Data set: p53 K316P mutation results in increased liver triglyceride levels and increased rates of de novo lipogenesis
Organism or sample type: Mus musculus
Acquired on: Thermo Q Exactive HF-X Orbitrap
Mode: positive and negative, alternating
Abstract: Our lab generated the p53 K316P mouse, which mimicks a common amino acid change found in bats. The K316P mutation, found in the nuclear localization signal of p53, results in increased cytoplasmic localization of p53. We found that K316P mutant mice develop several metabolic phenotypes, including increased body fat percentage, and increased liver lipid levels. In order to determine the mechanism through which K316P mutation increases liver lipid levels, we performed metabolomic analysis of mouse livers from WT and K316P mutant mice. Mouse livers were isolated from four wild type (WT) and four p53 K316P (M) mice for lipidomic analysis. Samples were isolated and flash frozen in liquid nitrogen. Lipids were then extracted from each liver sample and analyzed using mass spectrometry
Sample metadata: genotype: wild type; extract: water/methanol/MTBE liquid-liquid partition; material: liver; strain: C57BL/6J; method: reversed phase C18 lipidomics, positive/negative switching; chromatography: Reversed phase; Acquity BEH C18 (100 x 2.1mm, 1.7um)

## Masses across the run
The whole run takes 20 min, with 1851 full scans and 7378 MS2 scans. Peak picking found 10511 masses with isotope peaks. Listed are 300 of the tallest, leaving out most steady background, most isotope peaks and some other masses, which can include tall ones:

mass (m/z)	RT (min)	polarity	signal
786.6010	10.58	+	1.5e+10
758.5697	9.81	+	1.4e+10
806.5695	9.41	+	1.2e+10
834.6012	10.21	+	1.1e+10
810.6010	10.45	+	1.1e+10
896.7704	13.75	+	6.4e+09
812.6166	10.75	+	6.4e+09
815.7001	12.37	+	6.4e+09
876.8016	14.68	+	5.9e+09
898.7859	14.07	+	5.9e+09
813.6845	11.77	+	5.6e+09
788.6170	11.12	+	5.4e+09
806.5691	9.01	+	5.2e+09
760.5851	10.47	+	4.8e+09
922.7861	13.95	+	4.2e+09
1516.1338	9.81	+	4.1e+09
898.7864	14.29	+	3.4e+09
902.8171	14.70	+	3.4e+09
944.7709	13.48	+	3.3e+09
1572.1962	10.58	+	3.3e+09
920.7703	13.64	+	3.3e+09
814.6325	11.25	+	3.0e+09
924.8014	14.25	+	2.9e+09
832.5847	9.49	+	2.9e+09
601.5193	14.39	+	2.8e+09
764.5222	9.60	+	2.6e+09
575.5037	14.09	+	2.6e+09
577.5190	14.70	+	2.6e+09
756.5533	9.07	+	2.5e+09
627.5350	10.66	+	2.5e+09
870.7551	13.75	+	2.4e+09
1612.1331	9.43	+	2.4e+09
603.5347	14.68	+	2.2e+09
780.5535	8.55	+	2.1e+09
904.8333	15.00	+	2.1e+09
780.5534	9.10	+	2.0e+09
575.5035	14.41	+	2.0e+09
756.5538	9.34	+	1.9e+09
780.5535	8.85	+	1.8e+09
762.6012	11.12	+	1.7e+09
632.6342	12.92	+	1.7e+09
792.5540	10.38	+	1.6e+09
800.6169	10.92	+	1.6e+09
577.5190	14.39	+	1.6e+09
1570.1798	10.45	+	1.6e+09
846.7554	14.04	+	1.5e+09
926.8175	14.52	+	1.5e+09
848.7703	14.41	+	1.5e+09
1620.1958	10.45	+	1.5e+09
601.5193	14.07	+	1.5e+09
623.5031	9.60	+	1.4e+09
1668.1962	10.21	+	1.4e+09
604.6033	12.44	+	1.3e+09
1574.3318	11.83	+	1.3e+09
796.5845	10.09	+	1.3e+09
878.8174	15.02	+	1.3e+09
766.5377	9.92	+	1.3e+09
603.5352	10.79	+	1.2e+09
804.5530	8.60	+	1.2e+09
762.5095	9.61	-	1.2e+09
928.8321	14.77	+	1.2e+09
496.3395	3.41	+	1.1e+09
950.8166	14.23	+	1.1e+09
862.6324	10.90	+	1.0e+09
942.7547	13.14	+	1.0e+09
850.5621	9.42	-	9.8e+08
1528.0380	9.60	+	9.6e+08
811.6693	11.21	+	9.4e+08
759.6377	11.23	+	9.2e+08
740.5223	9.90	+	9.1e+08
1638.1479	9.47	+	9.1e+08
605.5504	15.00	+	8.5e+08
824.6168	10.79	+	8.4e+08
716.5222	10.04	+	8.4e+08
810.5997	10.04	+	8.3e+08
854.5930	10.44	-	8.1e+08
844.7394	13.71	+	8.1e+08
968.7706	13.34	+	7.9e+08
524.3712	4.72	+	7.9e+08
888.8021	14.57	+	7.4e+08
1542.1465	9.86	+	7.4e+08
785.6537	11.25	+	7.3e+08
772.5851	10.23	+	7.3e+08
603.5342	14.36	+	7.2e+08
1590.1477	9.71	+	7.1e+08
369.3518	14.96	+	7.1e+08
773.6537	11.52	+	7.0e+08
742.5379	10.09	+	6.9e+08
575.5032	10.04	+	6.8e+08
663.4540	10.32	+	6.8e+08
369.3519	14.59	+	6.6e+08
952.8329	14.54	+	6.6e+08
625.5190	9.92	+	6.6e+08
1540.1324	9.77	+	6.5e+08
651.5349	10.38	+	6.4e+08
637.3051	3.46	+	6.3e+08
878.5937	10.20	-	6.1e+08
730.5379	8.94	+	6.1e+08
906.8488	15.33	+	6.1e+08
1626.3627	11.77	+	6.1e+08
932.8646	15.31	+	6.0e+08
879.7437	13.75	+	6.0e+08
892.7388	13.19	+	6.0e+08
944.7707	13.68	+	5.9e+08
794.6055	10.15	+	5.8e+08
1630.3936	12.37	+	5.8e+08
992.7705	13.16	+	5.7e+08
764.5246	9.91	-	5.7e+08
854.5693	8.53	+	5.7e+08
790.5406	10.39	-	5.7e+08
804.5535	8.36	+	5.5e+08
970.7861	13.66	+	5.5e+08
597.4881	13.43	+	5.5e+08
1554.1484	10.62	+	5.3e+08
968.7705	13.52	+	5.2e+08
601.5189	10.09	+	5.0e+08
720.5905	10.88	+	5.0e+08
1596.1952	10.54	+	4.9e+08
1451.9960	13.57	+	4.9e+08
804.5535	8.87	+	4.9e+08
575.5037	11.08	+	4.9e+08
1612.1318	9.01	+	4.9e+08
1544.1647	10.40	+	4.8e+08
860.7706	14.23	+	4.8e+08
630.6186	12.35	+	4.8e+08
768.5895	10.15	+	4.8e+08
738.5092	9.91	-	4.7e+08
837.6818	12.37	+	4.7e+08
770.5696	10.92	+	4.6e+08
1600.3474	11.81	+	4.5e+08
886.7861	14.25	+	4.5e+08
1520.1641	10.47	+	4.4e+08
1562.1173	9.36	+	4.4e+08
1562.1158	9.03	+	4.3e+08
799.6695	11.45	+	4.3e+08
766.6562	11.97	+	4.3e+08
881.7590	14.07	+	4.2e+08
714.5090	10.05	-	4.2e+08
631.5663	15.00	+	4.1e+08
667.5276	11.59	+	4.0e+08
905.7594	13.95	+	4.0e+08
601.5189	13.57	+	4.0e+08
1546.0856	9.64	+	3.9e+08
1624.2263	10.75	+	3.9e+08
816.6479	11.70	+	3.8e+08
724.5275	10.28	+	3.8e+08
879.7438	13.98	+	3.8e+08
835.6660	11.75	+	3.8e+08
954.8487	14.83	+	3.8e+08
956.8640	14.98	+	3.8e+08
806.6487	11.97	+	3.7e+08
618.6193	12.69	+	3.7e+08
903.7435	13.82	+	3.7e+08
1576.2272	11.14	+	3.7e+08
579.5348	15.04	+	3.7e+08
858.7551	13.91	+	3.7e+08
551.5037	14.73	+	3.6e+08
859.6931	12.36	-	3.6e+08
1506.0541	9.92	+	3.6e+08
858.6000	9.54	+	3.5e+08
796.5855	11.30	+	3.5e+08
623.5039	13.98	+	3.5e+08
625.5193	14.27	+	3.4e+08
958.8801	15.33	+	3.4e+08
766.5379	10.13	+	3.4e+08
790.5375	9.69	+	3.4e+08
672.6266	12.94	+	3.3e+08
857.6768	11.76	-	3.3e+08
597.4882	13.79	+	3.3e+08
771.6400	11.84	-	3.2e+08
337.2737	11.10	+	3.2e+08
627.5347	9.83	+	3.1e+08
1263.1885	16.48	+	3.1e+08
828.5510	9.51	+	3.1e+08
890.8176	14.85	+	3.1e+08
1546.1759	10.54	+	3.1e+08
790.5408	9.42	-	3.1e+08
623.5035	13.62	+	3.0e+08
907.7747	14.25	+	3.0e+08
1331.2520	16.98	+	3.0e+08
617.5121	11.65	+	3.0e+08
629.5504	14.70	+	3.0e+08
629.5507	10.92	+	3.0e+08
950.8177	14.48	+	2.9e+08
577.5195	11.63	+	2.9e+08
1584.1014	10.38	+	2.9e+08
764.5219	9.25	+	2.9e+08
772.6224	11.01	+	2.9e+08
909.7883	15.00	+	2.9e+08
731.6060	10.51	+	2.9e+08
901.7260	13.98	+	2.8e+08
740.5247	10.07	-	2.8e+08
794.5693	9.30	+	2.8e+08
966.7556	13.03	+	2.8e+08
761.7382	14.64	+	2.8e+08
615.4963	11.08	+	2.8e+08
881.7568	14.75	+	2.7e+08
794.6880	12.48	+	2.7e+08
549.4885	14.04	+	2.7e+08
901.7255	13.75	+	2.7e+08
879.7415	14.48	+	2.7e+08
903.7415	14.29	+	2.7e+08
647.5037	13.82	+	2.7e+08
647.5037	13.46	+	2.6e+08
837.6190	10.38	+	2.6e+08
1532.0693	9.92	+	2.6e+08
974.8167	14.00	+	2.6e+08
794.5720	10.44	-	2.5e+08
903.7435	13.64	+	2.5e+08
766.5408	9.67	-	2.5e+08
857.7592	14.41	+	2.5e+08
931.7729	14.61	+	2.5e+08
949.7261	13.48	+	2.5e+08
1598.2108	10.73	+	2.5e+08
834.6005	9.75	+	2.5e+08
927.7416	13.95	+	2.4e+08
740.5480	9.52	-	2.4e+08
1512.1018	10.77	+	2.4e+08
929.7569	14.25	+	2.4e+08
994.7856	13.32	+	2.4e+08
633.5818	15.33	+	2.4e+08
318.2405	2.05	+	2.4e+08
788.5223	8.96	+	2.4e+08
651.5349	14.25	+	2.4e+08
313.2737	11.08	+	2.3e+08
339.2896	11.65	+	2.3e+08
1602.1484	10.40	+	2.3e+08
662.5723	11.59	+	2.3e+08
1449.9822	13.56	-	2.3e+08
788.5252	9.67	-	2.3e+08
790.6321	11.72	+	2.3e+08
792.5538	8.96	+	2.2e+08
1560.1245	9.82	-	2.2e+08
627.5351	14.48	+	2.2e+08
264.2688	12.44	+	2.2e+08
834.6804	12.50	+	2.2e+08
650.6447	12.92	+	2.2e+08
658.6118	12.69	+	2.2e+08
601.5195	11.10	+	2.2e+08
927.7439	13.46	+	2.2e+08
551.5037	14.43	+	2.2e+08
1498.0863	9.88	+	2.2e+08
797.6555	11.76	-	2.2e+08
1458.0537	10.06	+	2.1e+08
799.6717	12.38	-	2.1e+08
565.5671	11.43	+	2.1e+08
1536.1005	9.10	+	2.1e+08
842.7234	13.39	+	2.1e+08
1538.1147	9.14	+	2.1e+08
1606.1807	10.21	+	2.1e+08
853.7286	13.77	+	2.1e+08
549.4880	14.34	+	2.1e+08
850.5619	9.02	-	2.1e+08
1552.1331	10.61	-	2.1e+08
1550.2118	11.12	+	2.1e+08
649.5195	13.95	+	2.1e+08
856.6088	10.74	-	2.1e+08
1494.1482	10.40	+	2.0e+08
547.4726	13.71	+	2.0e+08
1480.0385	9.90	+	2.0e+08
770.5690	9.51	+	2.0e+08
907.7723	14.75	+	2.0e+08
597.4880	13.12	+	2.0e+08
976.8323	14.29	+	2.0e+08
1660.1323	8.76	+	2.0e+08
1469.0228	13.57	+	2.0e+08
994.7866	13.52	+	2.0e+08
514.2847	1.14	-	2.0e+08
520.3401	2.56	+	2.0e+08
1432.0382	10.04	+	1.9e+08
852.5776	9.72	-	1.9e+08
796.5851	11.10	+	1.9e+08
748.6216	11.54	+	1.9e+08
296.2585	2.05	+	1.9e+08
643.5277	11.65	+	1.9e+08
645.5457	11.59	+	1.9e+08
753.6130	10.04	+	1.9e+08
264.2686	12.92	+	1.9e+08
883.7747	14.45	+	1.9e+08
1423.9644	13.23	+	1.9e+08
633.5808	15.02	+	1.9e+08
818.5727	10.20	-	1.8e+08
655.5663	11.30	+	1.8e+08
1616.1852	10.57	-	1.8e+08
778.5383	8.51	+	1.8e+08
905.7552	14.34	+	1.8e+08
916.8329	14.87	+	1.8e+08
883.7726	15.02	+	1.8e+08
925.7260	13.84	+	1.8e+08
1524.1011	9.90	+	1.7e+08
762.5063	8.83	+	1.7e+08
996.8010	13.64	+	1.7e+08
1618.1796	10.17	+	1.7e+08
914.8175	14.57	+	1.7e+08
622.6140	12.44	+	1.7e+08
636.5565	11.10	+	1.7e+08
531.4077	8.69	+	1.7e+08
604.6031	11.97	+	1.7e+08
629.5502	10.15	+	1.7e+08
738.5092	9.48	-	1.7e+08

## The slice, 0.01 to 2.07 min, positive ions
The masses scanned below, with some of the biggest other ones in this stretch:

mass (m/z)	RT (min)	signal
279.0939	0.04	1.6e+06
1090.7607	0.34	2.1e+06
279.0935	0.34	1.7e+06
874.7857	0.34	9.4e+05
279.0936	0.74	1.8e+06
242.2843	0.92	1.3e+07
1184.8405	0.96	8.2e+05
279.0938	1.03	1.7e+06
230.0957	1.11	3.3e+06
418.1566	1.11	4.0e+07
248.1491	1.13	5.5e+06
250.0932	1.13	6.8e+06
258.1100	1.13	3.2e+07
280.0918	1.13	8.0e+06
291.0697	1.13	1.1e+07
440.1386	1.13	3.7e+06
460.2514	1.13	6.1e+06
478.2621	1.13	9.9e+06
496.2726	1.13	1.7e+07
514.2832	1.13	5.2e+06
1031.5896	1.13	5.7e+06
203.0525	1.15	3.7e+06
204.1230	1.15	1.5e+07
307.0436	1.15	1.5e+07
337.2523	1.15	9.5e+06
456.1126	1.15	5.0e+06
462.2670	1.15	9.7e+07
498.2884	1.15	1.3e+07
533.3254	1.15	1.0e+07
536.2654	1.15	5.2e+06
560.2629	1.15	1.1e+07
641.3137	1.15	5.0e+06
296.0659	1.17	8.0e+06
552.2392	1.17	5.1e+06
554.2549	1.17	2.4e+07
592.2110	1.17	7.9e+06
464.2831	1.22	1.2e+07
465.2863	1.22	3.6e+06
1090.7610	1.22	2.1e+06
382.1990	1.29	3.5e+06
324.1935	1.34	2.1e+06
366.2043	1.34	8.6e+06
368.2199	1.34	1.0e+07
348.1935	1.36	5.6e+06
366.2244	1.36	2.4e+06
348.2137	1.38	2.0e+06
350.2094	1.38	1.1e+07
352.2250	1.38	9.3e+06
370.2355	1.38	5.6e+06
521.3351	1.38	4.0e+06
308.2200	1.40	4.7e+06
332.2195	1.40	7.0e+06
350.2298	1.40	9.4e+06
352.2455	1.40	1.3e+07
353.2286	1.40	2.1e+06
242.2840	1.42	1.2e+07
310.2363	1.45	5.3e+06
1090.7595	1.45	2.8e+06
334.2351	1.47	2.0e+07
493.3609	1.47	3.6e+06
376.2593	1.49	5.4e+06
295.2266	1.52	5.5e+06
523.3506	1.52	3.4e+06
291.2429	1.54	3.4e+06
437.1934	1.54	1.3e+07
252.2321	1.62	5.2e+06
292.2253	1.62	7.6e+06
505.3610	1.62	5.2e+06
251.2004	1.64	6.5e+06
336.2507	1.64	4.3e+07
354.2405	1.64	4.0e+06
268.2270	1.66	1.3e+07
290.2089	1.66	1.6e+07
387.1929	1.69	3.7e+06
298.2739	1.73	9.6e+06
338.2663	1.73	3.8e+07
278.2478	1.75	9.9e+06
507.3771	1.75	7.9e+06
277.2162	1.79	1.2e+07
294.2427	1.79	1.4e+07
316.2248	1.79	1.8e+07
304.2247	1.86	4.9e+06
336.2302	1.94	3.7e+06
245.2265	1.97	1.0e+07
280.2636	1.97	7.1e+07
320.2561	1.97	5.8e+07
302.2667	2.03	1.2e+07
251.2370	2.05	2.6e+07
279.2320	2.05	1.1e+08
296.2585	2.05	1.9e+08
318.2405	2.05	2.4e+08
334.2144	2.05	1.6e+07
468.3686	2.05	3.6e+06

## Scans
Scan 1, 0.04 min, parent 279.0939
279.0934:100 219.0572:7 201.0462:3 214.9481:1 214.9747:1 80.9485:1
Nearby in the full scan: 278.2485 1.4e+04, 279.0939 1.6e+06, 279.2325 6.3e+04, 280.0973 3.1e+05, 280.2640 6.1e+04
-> Best ion formula, uncertain: C18H16OP+.

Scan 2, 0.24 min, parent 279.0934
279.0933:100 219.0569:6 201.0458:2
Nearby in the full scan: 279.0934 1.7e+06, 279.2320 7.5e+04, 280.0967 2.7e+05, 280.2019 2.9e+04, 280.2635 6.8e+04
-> Best ion formula, uncertain: C18H16OP+. This scan alone may not settle the call.

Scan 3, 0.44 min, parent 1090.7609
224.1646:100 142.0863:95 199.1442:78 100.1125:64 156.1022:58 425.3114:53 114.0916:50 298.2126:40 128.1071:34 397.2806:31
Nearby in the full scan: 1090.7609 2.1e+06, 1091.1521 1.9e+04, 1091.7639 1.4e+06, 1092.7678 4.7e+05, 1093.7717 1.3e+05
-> C55H100N11O11+; most likely C55H99N11O11 as [M+H]+. No structure assigned.
Assigned peaks: 100.1125 C6H14N+; 114.0916 C6H12NO+; 128.1071 C7H14NO+; 142.0863 C7H12NO2+; 156.1022 C8H14NO2+; 199.1442 C10H19N2O2+; 224.1646 C13H22NO2+; 298.2126 C15H28N3O3+
Ranked candidates for C55H99N11O11 [M+H]+: CCC1NC(=O)CN(C)C(=O)C(C(C)C)N(C)C(=O)C(CC(C)C)N(C)C(=O)C(CC(C)C)N(C)C(=O)C(C)NC(=O)C(C)NC(=O)C(CC(C)C)N(C)C(=O)C(C(C)C)NC(=O)C(CC(C)C)N(C)C(=O)CN(C)C1=O 0.17; something else 0.83

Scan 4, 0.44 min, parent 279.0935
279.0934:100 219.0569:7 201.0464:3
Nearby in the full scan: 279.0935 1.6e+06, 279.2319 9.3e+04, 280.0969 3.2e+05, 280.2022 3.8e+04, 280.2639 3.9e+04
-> Ion formula C18H16OP+; adduct and structure open.

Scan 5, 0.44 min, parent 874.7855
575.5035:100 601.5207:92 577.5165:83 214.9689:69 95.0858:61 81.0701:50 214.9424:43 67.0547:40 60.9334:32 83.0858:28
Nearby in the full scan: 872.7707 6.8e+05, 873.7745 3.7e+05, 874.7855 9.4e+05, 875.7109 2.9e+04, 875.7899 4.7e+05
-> Best ion formula, uncertain: C55H104NO6+.
Assigned peaks: 67.0547 C5H7+; 81.0701 C6H9+; 83.0858 C6H11+; 95.0858 C7H11+; 575.5035 C37H67O4+; 601.5207 C39H69O4+

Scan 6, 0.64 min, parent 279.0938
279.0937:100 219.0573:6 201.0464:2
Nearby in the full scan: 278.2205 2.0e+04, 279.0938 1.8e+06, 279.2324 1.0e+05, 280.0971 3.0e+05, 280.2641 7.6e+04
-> Ion formula C18H16OP+; adduct and structure open.

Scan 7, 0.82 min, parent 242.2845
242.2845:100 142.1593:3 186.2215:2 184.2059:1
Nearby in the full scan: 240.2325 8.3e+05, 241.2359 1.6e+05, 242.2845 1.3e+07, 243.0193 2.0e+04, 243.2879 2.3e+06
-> Likely Tetrabutylammonium, CCCC[N+](CCCC)(CCCC)CCCC or a close isomer (C16H36N, [M]+).
Assigned peaks: 142.1593 C9H20N+ (loss of C7H16); 184.2059 C12H26N+ (loss of C4H10); 186.2215 C12H28N+ (loss of C4H8); 242.2845 precursor
Ranked candidates for C16H36N [M]+: Tetrabutylammonium, CCCC[N+](CCCC)(CCCC)CCCC 0.48; something else 0.52

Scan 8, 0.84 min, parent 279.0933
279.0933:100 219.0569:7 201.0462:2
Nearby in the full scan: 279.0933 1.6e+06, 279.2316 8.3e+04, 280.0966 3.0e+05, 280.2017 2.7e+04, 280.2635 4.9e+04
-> Ion formula C18H16OP+; adduct and structure open.

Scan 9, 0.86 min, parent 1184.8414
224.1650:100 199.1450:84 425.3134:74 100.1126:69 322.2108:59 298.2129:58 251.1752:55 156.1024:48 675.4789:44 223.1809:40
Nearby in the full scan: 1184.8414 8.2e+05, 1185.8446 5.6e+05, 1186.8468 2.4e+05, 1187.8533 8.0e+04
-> Tentatively CC=CCC(C)C=C1C(=O)NC(CC)C(=O)N(C)CC(=O)N(C)C(CC(C)C)C(=O)NC(C(C)C)C(=O)N(C)C(CC(C)C)C(=O)NC(C)C(=O)NC(C)C(=O)N(C)C(CC(C)C)C(=O)N(C)C(CC(C)C)C(=O)N(C)C(C(C)C)C(=O)N1C or a related isomer (C62H109N11O11, [M+H]+).
Assigned peaks: 100.1126 C6H14N+; 156.1024 C8H14NO2+; 199.1450 C10H19N2O2+; 223.1809 C13H23N2O+; 224.1650 C13H22NO2+; 298.2129 C15H28N3O3+
Ranked candidates: CC=CCC(C)C=C1C(=O)NC(CC)C(=O)N(C)CC(=O)N(C)C(CC(C)C)C(=O)NC(C(C)C)C(=O)N(C)C(CC(C)C)C(=O)NC(C)C(=O)NC(C)C(=O)N(C)C(CC(C)C)C(=O)N(C)C(CC(C)C)C(=O)N(C)C(C(C)C)C(=O)N1C as [M+H]+ 0.21; CC=CCC(C)C1CC(C)C2C(=O)N(C)C1C(=O)NC(CC)C(=O)N(C)CC(=O)N(C)C(CC(C)C)C(=O)NC(C(C)C)C(=O)N(C)C(CC(C)C)C(=O)NC(C)C(=O)NC(C)C(=O)N(C)C(CC(C)C)C(=O)N(C)C(CC(C)C)C(=O)N2C as [M+H]+ 0.05; Isocyclosporin A, CC=CCC(C)C1OC(=O)C(C(C)C)N(C)C(=O)C(CC(C)C)N(C)C(=O)C(CC(C)C)N(C)C(=O)C(C)NC(=O)C(C)NC(=O)C(CC(C)C)N(C)C(=O)C(C(C)C)NC(=O)C(CC(C)C)N(C)C(=O)CN(C)C(=O)C(CC)NC(=O)C1NC as [M+H-H2O]+ 0.03; something else 0.71

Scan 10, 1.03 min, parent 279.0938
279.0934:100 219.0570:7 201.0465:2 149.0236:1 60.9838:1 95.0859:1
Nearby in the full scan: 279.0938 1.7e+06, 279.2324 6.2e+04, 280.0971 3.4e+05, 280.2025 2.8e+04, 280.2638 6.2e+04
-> Best ion formula, uncertain: C18H16OP+.

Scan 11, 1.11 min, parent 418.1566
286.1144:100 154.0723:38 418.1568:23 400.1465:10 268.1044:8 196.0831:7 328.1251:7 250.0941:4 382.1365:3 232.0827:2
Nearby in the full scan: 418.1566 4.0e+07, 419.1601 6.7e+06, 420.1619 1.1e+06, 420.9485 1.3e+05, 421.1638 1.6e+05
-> C15H24N5O9+; most likely C15H23N5O9 as [M+H]+. No structure assigned.
Assigned peaks: 328.1251 C12H18N5O6+ (loss of C3H6O3); 400.1465 C15H22N5O8+ (loss of H2O); 418.1568 precursor

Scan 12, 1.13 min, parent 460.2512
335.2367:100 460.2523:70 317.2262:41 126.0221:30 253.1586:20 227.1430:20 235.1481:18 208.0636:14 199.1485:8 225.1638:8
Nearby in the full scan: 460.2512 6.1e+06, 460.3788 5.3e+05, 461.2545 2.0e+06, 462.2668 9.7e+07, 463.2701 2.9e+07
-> Best ion formula, uncertain: C26H38NO4S+.
Assigned peaks: 126.0221 C2H8NO3S+; 199.1485 C15H19+; 208.0636 C7H14NO4S+; 225.1638 C17H21+; 227.1430 C16H19O+; 235.1481 C18H19+; 253.1586 C18H21O+; 317.2262 C24H29+; 335.2367 C24H31O+ (loss of C2H7NO3S); 460.2523 precursor

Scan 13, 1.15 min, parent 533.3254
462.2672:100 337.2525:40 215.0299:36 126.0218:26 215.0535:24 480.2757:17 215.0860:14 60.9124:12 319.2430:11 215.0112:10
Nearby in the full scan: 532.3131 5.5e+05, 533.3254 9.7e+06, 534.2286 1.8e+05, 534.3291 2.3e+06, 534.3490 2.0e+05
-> Likely Taurocholic acid, CC(CCC(=O)NCCS(=O)(=O)O)C1CCC2C3C(O)CC4CC(O)CCC4(C)C3CC(O)C12C or a close isomer (C26H45NO7S, [M+NH4]+).
Assigned peaks: 126.0218 C2H8NO3S+; 215.0299 C7H7N2O6+; 215.0535 C13H11OS+; 462.2672 C26H40NO4S+
Ranked candidates for C26H45NO7S [M+NH4]+: Taurocholic acid, CC(CCC(=O)NCCS(=O)(=O)O)C1CCC2C3C(O)CC4CC(O)CCC4(C)C3CC(O)C12C 0.26; CC(CCC(=O)NCCS(=O)(=O)O)C1CCC2C3(O)CCC4CC(O)CCC4(C)C3CC(O)C12C 0.06; taurohyocholic acid, CC(CCC(=O)NCCS(=O)(=O)O)C1CCC2C3C(O)C(O)C4CC(O)CCC4(C)C3CCC12C 0.04; something else 0.64

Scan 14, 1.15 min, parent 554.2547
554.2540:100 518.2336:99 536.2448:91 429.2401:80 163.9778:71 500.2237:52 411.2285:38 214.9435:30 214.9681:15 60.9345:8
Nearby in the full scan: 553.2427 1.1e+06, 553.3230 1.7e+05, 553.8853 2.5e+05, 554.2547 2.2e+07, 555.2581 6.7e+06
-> Elutes with scan 13, and the two masses fit one molecule, C26H45NO7S, as [M+NH4]+ there and [M+K]+ here. Likely Taurocholic acid, CC(CCC(=O)NCCS(=O)(=O)O)C1CCC2C3C(O)CC4CC(O)CCC4(C)C3CC(O)C12C or a close isomer (C26H45NO7S, [M+K]+). This ion alone may not settle the call.
Assigned peaks: 163.9778 C2H7KNO3S+; 429.2401 C24H38KO4+ (loss of C2H7NO3S); 500.2237 C26H39KNO4S+ (loss of 3 H2O); 518.2336 C26H41KNO5S+ (loss of 2 H2O); 536.2448 C26H43KNO6S+ (loss of H2O); 554.2540 precursor

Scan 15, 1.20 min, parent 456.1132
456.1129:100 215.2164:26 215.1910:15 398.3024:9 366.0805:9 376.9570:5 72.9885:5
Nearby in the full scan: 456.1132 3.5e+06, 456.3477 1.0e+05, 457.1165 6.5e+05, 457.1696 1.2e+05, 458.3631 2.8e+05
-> Best ion formula, uncertain: C15H23KN5O9+. This ion alone may not settle the call.

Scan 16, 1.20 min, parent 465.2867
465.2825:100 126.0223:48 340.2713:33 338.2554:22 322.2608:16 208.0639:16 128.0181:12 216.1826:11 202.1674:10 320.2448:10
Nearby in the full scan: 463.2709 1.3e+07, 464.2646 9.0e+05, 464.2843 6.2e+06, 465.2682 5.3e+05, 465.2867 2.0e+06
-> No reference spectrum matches. No confident formula.

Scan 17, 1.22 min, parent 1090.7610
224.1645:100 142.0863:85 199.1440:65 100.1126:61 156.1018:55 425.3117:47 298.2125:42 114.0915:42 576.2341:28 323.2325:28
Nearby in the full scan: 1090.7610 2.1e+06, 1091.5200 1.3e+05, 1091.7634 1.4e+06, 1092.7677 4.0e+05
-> C55H100N11O11+; most likely C55H99N11O11 as [M+H]+. No structure assigned.
Assigned peaks: 100.1126 C6H14N+; 114.0915 C6H12NO+; 142.0863 C7H12NO2+; 156.1018 C8H14NO2+; 199.1440 C10H19N2O2+; 224.1645 C13H22NO2+; 323.2325 C14H27N8O+
Ranked candidates for C55H99N11O11 [M+H]+: CCC1NC(=O)CN(C)C(=O)C(C(C)C)N(C)C(=O)C(CC(C)C)N(C)C(=O)C(CC(C)C)N(C)C(=O)C(C)NC(=O)C(C)NC(=O)C(CC(C)C)N(C)C(=O)C(C(C)C)NC(=O)C(CC(C)C)N(C)C(=O)CN(C)C1=O 0.17; something else 0.83

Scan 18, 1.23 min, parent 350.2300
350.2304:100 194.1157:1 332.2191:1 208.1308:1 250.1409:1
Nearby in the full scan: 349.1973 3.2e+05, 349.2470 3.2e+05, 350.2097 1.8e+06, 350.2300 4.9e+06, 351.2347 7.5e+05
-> Best ion formula, uncertain: C18H33NNaO4+. This scan alone may not settle the call.
Assigned peaks: 194.1157 C9H17NNaO2+ (loss of C9H16O2); 208.1308 C10H19NNaO2+ (loss of C8H14O2); 350.2304 precursor

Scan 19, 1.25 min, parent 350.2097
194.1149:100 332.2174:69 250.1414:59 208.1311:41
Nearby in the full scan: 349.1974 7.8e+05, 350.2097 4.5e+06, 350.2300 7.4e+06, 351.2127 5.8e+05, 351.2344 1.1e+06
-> Best ion formula, uncertain: C18H33KNO3+. This ion alone may not settle the call. The spectrum may be mixed.

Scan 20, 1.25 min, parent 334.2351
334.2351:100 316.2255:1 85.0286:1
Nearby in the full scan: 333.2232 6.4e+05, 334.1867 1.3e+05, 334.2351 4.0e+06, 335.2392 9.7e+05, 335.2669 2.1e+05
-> Best ion formula, uncertain: C18H33NNaO3+. This scan alone may not settle the call.
Assigned peaks: 85.0286 C4H5O2+; 316.2255 C18H31NNaO2+ (loss of H2O); 334.2351 precursor

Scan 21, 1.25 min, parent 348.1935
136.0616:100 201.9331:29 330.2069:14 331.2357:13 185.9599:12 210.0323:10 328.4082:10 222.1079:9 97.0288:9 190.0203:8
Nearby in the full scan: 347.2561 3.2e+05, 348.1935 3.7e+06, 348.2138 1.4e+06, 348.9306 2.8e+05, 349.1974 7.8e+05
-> Ion formula C18H31KNO3+; adduct and structure open. This ion alone may not settle the call.

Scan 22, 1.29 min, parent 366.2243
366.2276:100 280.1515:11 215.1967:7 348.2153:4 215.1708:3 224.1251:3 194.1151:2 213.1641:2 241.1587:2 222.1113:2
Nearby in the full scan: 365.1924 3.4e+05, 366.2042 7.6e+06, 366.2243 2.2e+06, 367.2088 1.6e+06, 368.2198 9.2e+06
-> Best ion formula, uncertain: C18H33NNaO5+. This scan alone may not settle the call. The spectrum may be mixed.

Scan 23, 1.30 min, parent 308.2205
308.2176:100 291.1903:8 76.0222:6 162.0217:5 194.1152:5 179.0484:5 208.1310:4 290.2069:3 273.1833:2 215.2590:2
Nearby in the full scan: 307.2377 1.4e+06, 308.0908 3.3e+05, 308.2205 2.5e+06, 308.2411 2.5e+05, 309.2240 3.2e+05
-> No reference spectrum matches. No confident formula. Losses from the precursor: H2O + NH3 to 273.1833.

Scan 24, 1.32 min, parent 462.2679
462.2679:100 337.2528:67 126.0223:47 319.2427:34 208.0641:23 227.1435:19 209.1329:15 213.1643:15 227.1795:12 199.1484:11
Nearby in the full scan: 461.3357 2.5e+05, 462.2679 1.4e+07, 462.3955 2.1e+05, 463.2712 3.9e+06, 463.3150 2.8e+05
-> Best ion formula, uncertain: C26H40NO4S+.
Assigned peaks: 126.0223 C2H8NO3S+; 199.1484 C15H19+; 208.0641 C7H14NO4S+; 209.1329 C16H17+; 213.1643 C16H21+; 227.1435 C16H19O+; 227.1795 C17H23+; 319.2427 C24H31+; 337.2528 C24H33O+ (loss of C2H7NO3S); 462.2679 precursor

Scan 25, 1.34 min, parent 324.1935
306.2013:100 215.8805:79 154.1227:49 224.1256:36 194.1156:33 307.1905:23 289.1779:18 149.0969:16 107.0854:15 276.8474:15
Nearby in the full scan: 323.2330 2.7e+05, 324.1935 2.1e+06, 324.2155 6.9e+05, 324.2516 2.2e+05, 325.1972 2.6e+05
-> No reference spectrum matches. No confident formula. Low-mass fragments fit 149.0969 C10H13O+, 107.0854 C8H11+.

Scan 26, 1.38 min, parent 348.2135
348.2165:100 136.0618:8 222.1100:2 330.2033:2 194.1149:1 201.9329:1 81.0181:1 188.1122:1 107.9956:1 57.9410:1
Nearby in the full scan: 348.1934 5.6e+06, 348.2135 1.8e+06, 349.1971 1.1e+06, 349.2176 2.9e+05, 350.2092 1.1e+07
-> Best ion formula, uncertain: C18H31NNaO4+. This ion alone may not settle the call. The spectrum may be mixed.
Assigned peaks: 136.0618 C4H10NO4+; 194.1149 C9H17NNaO2+ (loss of C9H14O2); 222.1100 C10H17NNaO3+ (loss of C8H14O); 348.2165 precursor

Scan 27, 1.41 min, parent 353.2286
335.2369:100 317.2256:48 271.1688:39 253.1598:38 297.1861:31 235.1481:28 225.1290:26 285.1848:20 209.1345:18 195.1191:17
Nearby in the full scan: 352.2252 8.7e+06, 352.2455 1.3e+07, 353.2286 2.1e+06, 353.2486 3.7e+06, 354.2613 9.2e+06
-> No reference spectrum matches. No confident formula. The spectrum may be mixed.

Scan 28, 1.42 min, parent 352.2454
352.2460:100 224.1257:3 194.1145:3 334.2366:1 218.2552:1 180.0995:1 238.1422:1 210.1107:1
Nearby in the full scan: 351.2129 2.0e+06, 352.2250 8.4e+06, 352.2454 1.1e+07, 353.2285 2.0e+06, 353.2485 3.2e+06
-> Best ion formula, uncertain: C18H35NNaO4+. This ion alone may not settle the call.
Assigned peaks: 180.0995 C8H15NNaO2+ (loss of C10H20O2); 210.1107 C9H17NNaO3+ (loss of C9H18O); 224.1257 C10H19NNaO3+ (loss of C8H16O); 238.1422 C11H21NNaO3+ (loss of C7H14O); 334.2366 C18H33NNaO3+ (loss of H2O); 352.2460 precursor

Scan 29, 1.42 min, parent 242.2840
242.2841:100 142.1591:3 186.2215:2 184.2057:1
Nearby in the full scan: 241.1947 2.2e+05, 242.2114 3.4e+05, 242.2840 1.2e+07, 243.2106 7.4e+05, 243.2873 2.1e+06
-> Likely Tetrabutylammonium, CCCC[N+](CCCC)(CCCC)CCCC or a close isomer (C16H36N, [M]+).
Assigned peaks: 142.1591 C9H20N+ (loss of C7H16); 184.2057 C12H26N+ (loss of C4H10); 186.2215 C12H28N+ (loss of C4H8); 242.2841 precursor
Ranked candidates for C16H36N [M]+: Tetrabutylammonium, CCCC[N+](CCCC)(CCCC)CCCC 0.48; something else 0.52

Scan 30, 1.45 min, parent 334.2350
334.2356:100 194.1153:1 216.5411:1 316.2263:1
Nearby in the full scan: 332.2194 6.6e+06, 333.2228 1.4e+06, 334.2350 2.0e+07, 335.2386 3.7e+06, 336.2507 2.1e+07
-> Best ion formula, uncertain: C18H33NNaO3+.
Assigned peaks: 194.1153 C9H17NNaO2+ (loss of C9H16O); 316.2263 C18H31NNaO2+ (loss of H2O); 334.2356 precursor

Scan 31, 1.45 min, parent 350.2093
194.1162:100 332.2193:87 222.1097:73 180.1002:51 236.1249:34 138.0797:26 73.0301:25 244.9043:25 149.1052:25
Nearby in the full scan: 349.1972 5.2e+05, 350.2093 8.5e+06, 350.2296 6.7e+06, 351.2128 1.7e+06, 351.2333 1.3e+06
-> Best ion formula, uncertain: C18H33KNO3+. This ion alone may not settle the call.

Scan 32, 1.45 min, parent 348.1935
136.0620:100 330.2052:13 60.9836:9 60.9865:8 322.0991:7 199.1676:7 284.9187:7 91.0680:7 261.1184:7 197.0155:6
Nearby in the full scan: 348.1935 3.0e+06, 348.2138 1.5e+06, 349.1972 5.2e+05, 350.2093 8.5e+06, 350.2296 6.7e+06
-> Ion formula C18H31KNO3+; adduct and structure open. This ion alone may not settle the call.

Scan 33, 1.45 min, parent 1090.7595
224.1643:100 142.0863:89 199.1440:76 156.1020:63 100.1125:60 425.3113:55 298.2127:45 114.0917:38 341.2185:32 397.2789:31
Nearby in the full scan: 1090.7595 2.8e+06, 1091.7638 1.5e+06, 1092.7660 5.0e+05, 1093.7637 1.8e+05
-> C55H100N11O11+; most likely C55H99N11O11 as [M+H]+. No structure assigned.
Assigned peaks: 100.1125 C6H14N+; 114.0917 C6H12NO+; 142.0863 C7H12NO2+; 156.1020 C8H14NO2+; 199.1440 C10H19N2O2+; 298.2127 C15H28N3O3+
Ranked candidates for C55H99N11O11 [M+H]+: CCC1NC(=O)CN(C)C(=O)C(C(C)C)N(C)C(=O)C(CC(C)C)N(C)C(=O)C(CC(C)C)N(C)C(=O)C(C)NC(=O)C(C)NC(=O)C(CC(C)C)N(C)C(=O)C(C(C)C)NC(=O)C(CC(C)C)N(C)C(=O)CN(C)C1=O 0.17; something else 0.83

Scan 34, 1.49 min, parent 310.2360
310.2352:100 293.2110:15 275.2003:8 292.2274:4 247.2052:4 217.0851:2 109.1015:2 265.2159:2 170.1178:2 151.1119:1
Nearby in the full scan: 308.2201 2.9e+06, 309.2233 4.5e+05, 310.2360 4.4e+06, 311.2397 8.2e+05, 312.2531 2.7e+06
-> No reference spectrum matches. No confident formula. Losses from the precursor: NH3 to 293.2110, H2O to 292.2274, H2O + NH3 to 275.2003, CH3NO to 265.2159. Low-mass fragments fit 109.1015 C8H13+.

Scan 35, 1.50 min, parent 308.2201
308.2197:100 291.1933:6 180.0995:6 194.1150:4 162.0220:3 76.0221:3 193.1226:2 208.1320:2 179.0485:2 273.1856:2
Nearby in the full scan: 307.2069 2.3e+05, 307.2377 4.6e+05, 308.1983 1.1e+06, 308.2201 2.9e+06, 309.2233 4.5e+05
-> Best ion formula, uncertain: C16H31NNaO3+. This ion alone may not settle the call.
Assigned peaks: 180.0995 C8H15NNaO2+ (loss of C8H16O); 194.1150 C9H17NNaO2+ (loss of C7H14O); 208.1320 C10H19NNaO2+ (loss of C6H12O); 291.1933 C16H28NaO3+ (loss of NH3); 308.2197 precursor

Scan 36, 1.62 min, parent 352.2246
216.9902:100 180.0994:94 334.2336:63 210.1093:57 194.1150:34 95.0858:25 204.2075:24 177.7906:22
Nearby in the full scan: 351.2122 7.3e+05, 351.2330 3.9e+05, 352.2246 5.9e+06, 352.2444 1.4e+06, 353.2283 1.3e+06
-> Ion formula C18H35KNO3+; adduct and structure open. This ion alone may not settle the call.

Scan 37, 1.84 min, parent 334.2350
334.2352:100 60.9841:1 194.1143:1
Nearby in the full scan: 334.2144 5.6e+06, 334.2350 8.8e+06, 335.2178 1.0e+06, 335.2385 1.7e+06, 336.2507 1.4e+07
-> Best ion formula, uncertain: C18H33NNaO3+. This ion alone may not settle the call.

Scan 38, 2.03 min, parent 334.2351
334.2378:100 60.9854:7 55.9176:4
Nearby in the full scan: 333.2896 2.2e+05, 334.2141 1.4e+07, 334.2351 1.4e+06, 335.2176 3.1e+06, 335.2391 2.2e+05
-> Best ion formula, uncertain: C18H33NNaO3+. This ion alone may not settle the call. The spectrum may be mixed.

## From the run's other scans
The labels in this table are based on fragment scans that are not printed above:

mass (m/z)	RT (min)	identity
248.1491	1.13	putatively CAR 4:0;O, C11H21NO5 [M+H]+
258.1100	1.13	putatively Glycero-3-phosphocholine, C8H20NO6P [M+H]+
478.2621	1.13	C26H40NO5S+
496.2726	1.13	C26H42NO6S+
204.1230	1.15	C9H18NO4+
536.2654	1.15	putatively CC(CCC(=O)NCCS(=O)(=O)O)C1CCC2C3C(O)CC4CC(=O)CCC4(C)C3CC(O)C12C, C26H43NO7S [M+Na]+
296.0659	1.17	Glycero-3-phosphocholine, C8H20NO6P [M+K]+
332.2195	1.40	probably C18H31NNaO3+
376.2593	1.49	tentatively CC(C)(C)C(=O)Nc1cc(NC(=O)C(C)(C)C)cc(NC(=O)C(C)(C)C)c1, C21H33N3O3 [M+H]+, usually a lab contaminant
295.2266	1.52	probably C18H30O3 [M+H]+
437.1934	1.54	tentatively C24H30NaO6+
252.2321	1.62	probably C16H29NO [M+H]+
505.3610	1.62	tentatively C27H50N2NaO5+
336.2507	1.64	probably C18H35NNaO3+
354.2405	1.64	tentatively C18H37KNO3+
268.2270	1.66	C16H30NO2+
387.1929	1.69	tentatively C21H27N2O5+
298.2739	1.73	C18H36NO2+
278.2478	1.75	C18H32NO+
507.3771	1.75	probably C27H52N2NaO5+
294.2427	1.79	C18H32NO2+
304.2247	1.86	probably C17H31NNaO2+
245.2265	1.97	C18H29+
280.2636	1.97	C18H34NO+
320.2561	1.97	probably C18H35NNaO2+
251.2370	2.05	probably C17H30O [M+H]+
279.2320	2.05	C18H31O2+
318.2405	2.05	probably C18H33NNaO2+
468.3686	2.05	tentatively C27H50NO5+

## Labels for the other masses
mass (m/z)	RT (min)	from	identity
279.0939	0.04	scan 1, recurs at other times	tentatively C18H16OP+ (perhaps background, or a peak's tail)
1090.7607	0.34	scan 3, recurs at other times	probably C55H99N11O11 [M+H]+ (perhaps background, or a peak's tail)
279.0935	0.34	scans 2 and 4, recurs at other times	tentatively C18H16OP+ (perhaps background, or a peak's tail)
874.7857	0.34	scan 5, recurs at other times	tentatively C55H104NO6+ (perhaps background, or a peak's tail)
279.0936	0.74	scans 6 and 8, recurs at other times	probably C18H16OP+ (perhaps background, or a peak's tail)
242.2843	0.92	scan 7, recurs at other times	likely Tetrabutylammonium or an isomer, C16H36N [M]+, usually a lab contaminant (perhaps background, or a peak's tail)
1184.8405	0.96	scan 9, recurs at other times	tentatively CC=CCC(C)C=C1C(=O)NC(CC)C(=O)N(C)CC(=O)N(C)C(CC(C)C)C(=O)NC(C(C)C)C(=O)N(C)C(CC(C)C)C(=O)NC(C)C(=O)NC(C)C(=O)N(C)C(CC(C)C)C(=O)N(C)C(CC(C)C)C(=O)N(C)C(C(C)C)C(=O)N1C or an isomer, C62H109N11O11 [M+H]+ (perhaps background, or a peak's tail)
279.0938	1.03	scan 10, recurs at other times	tentatively C18H16OP+ (perhaps background, or a peak's tail)
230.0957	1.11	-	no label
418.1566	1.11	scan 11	probably C15H23N5O9 [M+H]+
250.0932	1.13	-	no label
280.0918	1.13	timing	probably [M+Na]+ of the molecule that gives 258.1100 (putatively Glycero-3-phosphocholine)
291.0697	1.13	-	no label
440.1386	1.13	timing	probably [M+Na]+ of the molecule that gives 418.1566 (C15H23N5O9)
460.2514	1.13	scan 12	tentatively C26H38NO4S+
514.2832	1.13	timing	probably [M+H]+ of the molecule that gives 536.2654 (C26H43NO7S)
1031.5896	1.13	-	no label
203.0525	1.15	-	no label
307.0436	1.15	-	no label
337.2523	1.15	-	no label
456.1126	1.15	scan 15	tentatively C15H23KN5O9+
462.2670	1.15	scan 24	tentatively C26H40NO4S+
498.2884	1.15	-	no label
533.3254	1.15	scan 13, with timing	probably [M+NH4]+ of the molecule that gives 554.2549 (likely Taurocholic acid or an isomer)
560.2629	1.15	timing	probably [M+2Na-H]+ of the molecule that gives 554.2549 (likely Taurocholic acid or an isomer)
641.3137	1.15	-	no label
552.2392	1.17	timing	probably [M+K]+ of the molecule that gives 536.2654 (C26H43NO7S)
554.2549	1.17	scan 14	likely Taurocholic acid or an isomer, C26H45NO7S [M+K]+
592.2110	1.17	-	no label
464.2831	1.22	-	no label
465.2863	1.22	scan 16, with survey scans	probably an isotope peak of 464.2831
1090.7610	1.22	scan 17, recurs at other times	probably C55H99N11O11 [M+H]+ (perhaps background, or a peak's tail)
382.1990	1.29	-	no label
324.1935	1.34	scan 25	no label
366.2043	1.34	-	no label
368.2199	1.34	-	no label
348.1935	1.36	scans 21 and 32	probably C18H31KNO3+
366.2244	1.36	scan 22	tentatively C18H33NNaO5+ (the spectrum may be mixed)
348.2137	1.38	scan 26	tentatively C18H31NNaO4+ (the spectrum may be mixed)
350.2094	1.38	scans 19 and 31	tentatively C18H33KNO3+ (the spectrum may be mixed)
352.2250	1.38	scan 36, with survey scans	probably an isotope peak of 350.2298, and not the ion that its scan alone suggests
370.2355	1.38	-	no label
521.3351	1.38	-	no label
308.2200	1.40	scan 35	tentatively C16H31NNaO3+
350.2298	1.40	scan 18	tentatively C18H33NNaO4+
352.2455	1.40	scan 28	tentatively C18H35NNaO4+
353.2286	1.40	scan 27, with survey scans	probably an isotope peak of 350.2298
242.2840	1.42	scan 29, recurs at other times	likely Tetrabutylammonium or an isomer, C16H36N [M]+, usually a lab contaminant (perhaps background, or a peak's tail)
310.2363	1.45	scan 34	no label
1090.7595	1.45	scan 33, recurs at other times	probably C55H99N11O11 [M+H]+ (perhaps background, or a peak's tail)
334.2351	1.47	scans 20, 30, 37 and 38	tentatively C18H33NNaO3+
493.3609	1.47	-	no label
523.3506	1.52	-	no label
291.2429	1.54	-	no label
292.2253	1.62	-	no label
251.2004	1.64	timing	probably [M+H-NH3]+ of the molecule that gives 268.2270 (C16H29NO2)
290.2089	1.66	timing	probably [M+Na]+ of the molecule that gives 268.2270 (C16H29NO2)
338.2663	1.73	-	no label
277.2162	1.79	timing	probably [M+H-NH3]+ of the molecule that gives 294.2427 (C18H31NO2)
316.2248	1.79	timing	probably [M+Na]+ of the molecule that gives 294.2427 (C18H31NO2)
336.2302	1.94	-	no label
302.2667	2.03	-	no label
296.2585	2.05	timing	probably [M+H]+ of the molecule that gives 318.2405 (C18H33NO2)
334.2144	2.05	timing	probably [M+K]+ of the molecule that gives 318.2405 (C18H33NO2)

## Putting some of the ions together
- At 1.11 min, 2 masses probably come from one molecule, C15H23N5O9: 418.1566 [M+H]+ and 440.1386 [M+Na]+.
- At 1.13 min, 2 masses probably come from one molecule, putatively Glycero-3-phosphocholine (C8H20NO6P): 258.1100 [M+H]+ and 280.0918 [M+Na]+.
- At 1.15 min, 3 masses probably come from one molecule, putatively CC(CCC(=O)NCCS(=O)(=O)O)C1CCC2C3C(O)CC4CC(=O)CCC4(C)C3CC(O)C12C (C26H43NO7S): 536.2654 [M+Na]+, 514.2832 [M+H]+ and 552.2392 [M+K]+.
- At 1.17 min, 3 masses probably come from one molecule, likely Taurocholic acid or an isomer (C26H45NO7S): 554.2549 [M+K]+, 533.3254 [M+NH4]+ and 560.2629 [M+2Na-H]+.
- At 1.66 min, 3 masses probably come from one molecule, C16H29NO2: 268.2270 [M+H]+, 290.2089 [M+Na]+ and 251.2004 [M+H-NH3]+.
- At 1.79 min, 3 masses probably come from one molecule, C18H31NO2: 294.2427 [M+H]+, 316.2248 [M+Na]+ and 277.2162 [M+H-NH3]+.
- At 2.05 min, 3 masses probably come from one molecule, C18H33NO2: 318.2405 [M+Na]+, 296.2585 [M+H]+ and 334.2144 [M+K]+.